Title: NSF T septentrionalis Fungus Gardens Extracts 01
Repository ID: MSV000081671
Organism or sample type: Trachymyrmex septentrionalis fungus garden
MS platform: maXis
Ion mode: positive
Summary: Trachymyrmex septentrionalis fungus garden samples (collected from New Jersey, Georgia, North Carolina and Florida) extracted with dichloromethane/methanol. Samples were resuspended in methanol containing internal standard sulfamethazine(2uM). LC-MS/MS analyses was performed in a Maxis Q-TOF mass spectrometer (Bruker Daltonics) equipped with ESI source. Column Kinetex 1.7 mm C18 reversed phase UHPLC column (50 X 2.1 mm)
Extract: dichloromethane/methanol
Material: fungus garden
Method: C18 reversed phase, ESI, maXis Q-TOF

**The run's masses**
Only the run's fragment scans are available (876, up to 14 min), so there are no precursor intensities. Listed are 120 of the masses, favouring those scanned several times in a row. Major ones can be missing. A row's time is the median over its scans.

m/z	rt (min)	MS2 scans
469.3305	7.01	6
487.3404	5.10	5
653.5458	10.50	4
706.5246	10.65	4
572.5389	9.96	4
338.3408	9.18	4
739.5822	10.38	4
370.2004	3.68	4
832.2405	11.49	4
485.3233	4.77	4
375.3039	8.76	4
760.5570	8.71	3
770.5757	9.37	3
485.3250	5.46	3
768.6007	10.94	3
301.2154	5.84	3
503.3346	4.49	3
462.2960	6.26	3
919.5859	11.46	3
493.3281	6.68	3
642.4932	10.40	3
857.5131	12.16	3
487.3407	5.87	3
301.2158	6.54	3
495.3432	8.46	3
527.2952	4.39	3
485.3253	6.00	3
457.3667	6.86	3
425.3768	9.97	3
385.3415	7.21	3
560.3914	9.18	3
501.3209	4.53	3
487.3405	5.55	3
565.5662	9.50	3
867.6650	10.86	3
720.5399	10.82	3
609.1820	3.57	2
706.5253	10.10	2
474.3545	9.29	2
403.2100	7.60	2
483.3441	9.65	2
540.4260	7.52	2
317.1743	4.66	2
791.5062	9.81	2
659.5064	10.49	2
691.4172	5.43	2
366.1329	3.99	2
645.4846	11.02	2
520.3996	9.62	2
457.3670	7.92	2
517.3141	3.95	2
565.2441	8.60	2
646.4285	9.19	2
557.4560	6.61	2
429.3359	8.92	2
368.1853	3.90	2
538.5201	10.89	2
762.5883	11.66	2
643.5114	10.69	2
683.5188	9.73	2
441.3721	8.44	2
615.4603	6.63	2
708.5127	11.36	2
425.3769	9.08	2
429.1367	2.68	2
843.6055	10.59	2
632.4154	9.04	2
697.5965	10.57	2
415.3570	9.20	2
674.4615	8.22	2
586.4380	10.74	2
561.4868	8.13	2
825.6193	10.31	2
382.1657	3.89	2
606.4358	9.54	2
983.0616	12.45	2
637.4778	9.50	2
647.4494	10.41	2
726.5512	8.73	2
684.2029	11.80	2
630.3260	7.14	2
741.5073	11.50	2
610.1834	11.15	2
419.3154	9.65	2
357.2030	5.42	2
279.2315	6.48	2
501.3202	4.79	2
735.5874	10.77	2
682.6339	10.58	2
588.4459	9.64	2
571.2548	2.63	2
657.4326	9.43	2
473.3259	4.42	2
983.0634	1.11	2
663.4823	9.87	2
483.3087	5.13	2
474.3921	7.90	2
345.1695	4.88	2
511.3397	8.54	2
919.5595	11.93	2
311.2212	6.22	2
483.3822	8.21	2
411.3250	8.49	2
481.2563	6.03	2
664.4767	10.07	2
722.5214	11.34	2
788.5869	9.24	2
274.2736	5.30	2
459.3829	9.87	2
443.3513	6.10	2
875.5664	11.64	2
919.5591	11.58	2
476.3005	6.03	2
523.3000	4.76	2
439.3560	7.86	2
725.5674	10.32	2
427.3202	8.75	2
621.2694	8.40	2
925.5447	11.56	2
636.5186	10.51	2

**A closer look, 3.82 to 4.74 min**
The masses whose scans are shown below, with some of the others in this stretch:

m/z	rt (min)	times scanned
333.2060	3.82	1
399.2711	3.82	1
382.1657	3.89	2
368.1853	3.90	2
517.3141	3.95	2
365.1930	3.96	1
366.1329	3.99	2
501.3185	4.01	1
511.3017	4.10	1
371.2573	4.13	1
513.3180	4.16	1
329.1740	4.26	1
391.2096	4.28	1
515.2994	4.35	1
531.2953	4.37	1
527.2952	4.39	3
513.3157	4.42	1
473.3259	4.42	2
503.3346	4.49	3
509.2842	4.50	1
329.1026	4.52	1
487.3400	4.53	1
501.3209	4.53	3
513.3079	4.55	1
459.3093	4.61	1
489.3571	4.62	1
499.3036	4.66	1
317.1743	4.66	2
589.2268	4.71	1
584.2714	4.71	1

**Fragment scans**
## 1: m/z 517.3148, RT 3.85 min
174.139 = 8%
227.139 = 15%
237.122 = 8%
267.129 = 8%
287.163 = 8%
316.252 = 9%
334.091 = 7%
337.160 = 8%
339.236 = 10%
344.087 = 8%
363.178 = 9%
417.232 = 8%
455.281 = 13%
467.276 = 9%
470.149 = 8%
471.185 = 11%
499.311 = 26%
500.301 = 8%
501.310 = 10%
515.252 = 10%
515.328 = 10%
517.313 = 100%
Best ion formula, uncertain: C30H45O7+. This spectrum alone may not be enough to confirm it.

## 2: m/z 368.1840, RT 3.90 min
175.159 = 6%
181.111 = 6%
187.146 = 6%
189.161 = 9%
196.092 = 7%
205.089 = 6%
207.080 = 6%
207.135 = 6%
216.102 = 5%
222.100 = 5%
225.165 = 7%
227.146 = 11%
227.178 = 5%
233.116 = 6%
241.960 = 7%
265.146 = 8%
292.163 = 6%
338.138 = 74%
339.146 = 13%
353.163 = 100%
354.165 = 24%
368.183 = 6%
Best ion formula, uncertain: C22H26NO4+. A better scan would help confirm this.
Possible structures for C22H25NO4 [M+H]+ (probability):
  COc1cc2c(C)c3c4c(cc(OC)c(OC)c4c2cc1OC)CCN3C 0.22
  something else 0.78
Peak assignments:
  m/z 207.080 C15H11O+
  m/z 216.102 C13H14NO2+
  m/z 227.178 C17H23+
  m/z 338.138 C20H20NO4+
  m/z 339.146 C20H21NO4+•
  m/z 353.163 C21H23NO4+•
  m/z 368.183 precursor

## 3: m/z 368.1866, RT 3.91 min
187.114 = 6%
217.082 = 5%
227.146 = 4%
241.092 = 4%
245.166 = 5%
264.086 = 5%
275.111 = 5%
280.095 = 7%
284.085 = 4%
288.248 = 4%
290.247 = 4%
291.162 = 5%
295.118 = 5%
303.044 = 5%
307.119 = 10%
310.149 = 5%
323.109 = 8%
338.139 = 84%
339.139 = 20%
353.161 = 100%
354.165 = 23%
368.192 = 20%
Best ion formula, uncertain: C22H26NO4+.
Possible structures for C22H25NO4 [M+H]+ (probability):
  COc1cc2c(C)c3c4c(cc(OC)c(OC)c4c2cc1OC)CCN3C 0.31
  something else 0.69
Peak assignments:
  m/z 338.139 C20H20NO4+
  m/z 353.161 C21H23NO4+•

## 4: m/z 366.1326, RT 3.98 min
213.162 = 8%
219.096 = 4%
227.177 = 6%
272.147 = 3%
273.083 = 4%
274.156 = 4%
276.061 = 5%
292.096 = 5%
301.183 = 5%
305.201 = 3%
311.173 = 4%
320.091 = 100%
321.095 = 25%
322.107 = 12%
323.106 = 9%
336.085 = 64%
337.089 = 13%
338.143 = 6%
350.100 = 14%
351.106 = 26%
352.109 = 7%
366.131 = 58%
C21H20NO5+; most likely C21H19NO5 as [M+H]+. No structure assigned. A better scan would help confirm this.
Possible structures (probability):
  11-methoxyduguesuramine, COc1cc2c(=O)cc3c4c(cc5c(c4c2cc1OC)OCO5)CCN3C as [M+H]+ 0.17
  COc1cc2c(cc1OC)-c1c(OC)c(OC)cc3cc[n+](C)c(c13)C2=O as [M]+ 0.05
  something else 0.78
Peak assignments:
  m/z 292.096 C18H14NO3+
  m/z 320.091 C19H14NO4+
  m/z 322.107 C19H16NO4+
  m/z 336.085 C19H14NO5+
  m/z 366.131 precursor

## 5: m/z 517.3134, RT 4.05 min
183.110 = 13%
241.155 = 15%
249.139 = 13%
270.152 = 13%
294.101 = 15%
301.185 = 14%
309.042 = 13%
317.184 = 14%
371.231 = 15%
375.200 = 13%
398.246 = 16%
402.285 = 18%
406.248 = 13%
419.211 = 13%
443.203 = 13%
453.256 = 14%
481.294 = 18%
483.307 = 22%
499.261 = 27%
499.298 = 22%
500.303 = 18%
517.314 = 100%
Best ion formula, uncertain: C30H45O7+. A better scan would help confirm this. Some main peaks are unassigned, so the spectrum may be mixed.

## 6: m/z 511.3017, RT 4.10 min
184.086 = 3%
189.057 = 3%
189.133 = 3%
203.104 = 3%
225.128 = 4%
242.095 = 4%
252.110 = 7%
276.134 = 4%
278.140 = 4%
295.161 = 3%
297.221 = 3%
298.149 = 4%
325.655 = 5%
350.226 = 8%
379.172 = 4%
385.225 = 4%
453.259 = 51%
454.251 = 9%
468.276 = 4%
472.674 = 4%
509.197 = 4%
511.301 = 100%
Best ion formula, uncertain: C29H44NaO6+. Another ion of the same compound would help confirm this.
Peak assignments:
  m/z 203.104 C11H16NaO2+
  m/z 225.128 C16H17O+
  m/z 297.221 C21H29O+
  m/z 453.259 C26H38NaO5+
  m/z 511.301 precursor

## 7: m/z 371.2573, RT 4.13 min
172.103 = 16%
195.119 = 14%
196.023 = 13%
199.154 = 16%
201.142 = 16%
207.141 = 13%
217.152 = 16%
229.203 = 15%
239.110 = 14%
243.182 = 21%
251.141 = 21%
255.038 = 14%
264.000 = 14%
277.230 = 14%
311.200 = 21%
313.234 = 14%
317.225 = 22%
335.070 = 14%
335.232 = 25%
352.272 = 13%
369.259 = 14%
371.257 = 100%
Best ion formula, uncertain: C24H35O3+. A better scan would help confirm this. Some main peaks are unassigned, so the spectrum may be mixed.

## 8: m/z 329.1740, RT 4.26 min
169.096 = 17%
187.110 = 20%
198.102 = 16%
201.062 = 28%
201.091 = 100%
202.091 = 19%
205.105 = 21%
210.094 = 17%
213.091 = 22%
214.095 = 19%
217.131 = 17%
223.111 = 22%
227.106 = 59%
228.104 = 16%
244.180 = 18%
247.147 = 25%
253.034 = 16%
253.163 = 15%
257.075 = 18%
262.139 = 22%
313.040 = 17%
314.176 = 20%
Ion formula C20H25O4+; adduct and structure open. Some main peaks are unassigned, so the spectrum may be mixed.

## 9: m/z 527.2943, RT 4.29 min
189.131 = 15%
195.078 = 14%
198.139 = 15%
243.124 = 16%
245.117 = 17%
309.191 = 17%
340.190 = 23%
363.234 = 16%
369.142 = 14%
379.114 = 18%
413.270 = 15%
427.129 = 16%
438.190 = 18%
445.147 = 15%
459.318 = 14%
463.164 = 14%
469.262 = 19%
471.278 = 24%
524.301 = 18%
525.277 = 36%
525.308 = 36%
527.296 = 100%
Best ion formula, uncertain: C29H44NaO7+. Another ion of the same compound would help confirm this.

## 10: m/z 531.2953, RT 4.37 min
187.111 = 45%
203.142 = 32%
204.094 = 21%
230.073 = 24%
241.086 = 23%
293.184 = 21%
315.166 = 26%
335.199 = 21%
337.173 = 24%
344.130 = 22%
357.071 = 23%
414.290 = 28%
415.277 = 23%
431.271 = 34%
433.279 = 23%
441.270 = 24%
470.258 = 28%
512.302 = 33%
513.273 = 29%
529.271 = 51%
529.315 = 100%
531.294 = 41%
Best ion formula, uncertain: C30H43O8+. A better scan would help confirm this. Some main peaks are unassigned, so the spectrum may be mixed.

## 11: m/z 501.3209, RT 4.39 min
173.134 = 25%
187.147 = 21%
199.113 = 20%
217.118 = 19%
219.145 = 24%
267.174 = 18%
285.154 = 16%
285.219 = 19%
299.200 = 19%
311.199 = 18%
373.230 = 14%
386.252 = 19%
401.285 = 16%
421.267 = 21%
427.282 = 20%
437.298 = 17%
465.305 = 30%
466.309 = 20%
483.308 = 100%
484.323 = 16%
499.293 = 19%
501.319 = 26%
Ion formula C30H45O6+; adduct and structure open.

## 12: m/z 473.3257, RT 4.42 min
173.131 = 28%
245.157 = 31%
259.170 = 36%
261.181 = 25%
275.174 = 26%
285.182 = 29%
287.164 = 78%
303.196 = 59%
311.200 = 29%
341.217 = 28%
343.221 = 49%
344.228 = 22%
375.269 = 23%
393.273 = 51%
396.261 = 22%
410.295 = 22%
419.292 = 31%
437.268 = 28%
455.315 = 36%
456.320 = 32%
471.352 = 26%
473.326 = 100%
Ion formula C29H45O5+; adduct and structure open. Some main peaks are unassigned, so the spectrum may be mixed.

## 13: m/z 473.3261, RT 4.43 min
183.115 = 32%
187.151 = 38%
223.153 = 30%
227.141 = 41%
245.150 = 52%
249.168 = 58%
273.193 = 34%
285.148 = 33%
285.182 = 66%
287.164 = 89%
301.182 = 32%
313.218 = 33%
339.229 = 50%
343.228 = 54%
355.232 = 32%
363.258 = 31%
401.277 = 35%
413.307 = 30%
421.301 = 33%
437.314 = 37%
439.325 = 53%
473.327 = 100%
Ion formula C29H45O5+; adduct and structure open. A better scan would help confirm this.

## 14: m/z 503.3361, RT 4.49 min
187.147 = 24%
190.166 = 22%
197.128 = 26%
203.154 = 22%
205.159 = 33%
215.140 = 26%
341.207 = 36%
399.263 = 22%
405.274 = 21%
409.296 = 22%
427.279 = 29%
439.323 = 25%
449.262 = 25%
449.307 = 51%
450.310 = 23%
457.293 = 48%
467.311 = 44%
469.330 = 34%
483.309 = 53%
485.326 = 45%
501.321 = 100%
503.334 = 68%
Ion formula C30H47O6+; adduct and structure open.

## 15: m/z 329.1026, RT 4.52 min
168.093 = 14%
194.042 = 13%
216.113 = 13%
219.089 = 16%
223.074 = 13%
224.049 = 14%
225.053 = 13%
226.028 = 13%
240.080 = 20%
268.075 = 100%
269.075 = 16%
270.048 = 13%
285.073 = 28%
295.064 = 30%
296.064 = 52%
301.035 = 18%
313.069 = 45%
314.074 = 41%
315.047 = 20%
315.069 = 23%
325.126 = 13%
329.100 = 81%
C18H17O6+; most likely C18H16O6 as [M+H]+. No structure assigned.

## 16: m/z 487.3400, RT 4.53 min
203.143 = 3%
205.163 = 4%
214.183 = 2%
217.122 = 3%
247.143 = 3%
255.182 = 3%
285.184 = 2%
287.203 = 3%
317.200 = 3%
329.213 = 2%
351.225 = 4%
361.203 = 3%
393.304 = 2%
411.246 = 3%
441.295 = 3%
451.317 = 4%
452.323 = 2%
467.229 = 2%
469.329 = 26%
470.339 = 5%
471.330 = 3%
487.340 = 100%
Best ion formula, uncertain: C30H47O5+.
Peak assignments:
  m/z 203.143 C14H19O+
  m/z 217.122 C14H17O2+
  m/z 285.184 C19H25O2+
  m/z 469.329 C30H45O4+
  m/z 470.339 C30H46O4+•
  m/z 487.340 precursor

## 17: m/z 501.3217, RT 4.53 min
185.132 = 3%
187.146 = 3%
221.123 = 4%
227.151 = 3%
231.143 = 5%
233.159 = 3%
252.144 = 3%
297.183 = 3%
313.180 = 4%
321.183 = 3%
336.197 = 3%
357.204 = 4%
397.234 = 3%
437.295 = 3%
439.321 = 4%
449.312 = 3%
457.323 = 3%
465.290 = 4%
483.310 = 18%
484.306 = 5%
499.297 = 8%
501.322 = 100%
Best ion formula, uncertain: C30H45O6+. A better scan would help confirm this.

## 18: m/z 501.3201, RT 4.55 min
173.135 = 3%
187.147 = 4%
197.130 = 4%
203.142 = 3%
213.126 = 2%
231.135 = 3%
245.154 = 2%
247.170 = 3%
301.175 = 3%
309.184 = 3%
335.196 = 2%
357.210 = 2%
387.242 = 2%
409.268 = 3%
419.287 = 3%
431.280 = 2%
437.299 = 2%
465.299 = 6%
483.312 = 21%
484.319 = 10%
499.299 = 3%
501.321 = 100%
Best ion formula, uncertain: C30H45O6+.
Possible structures for C30H44O6 [M+H]+ (probability):
  3,19-Dihydroxy-6,23-dioxo-12-ursen-28-oic acid, CC1CCC2(C(=O)O)CCC3(C)C(=CCC4C5(C)CCC(O)C(C)(C=O)C5C(=O)CC43C)C2C1(C)O 0.15
  something else 0.85
Peak assignments:
  m/z 187.147 C14H19+
  m/z 203.142 C14H19O+
  m/z 245.154 C16H21O2+
  m/z 247.170 C16H23O2+
  m/z 309.184 C21H25O2+
  m/z 431.280 C26H39O5+
  m/z 465.299 C30H41O4+
  m/z 483.312 C30H43O5+
  m/z 484.319 C30H44O5+•
  m/z 501.321 precursor

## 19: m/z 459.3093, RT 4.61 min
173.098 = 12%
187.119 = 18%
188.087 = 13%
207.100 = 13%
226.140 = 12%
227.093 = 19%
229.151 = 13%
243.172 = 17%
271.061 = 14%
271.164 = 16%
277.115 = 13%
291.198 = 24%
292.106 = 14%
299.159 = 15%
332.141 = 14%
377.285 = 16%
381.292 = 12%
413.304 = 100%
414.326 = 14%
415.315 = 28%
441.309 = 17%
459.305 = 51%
Mass differences fit CH2O2 to 413.304.

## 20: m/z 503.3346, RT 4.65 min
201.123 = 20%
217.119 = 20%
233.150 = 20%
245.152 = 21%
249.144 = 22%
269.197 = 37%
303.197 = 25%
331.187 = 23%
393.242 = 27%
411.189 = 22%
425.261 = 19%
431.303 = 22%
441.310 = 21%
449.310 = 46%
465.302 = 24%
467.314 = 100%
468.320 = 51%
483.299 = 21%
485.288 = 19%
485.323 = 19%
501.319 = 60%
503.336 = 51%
Ion formula C30H47O6+; adduct and structure open. A better scan would help confirm this. Some main peaks are unassigned, so the spectrum may be mixed.

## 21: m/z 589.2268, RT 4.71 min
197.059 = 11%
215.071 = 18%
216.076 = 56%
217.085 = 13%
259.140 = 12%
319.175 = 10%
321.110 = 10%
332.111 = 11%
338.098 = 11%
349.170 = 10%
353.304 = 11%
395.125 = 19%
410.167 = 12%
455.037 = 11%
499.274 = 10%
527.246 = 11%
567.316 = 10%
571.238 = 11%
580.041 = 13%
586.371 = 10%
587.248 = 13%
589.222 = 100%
Best ion formula, uncertain: C28H38NaO12+. A better scan would help confirm this.

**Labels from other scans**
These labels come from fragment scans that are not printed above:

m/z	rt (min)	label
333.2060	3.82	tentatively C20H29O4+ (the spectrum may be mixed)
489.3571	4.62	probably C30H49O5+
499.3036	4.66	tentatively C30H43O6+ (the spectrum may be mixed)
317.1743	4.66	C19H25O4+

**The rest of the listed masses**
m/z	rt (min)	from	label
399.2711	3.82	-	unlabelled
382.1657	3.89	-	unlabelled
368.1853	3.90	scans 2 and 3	tentatively C22H26NO4+
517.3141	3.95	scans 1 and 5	tentatively C30H45O7+
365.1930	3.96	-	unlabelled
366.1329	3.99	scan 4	probably C21H19NO5 [M+H]+
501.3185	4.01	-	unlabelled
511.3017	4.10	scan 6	tentatively C29H44NaO6+
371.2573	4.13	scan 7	tentatively C24H35O3+ (the spectrum may be mixed)
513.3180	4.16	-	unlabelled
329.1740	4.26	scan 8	probably C20H25O4+ (the spectrum may be mixed)
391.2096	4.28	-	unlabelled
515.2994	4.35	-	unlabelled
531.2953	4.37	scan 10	tentatively C30H43O8+ (the spectrum may be mixed)
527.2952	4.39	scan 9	tentatively C29H44NaO7+
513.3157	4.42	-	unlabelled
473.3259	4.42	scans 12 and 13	probably C29H45O5+ (the spectrum may be mixed)
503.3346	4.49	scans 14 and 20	probably C30H47O6+
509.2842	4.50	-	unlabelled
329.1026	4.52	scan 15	probably C18H16O6 [M+H]+
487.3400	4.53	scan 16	tentatively C30H47O5+
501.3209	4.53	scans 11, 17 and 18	probably C30H45O6+
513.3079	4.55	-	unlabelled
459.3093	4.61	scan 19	unlabelled
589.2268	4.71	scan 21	tentatively C28H38NaO12+
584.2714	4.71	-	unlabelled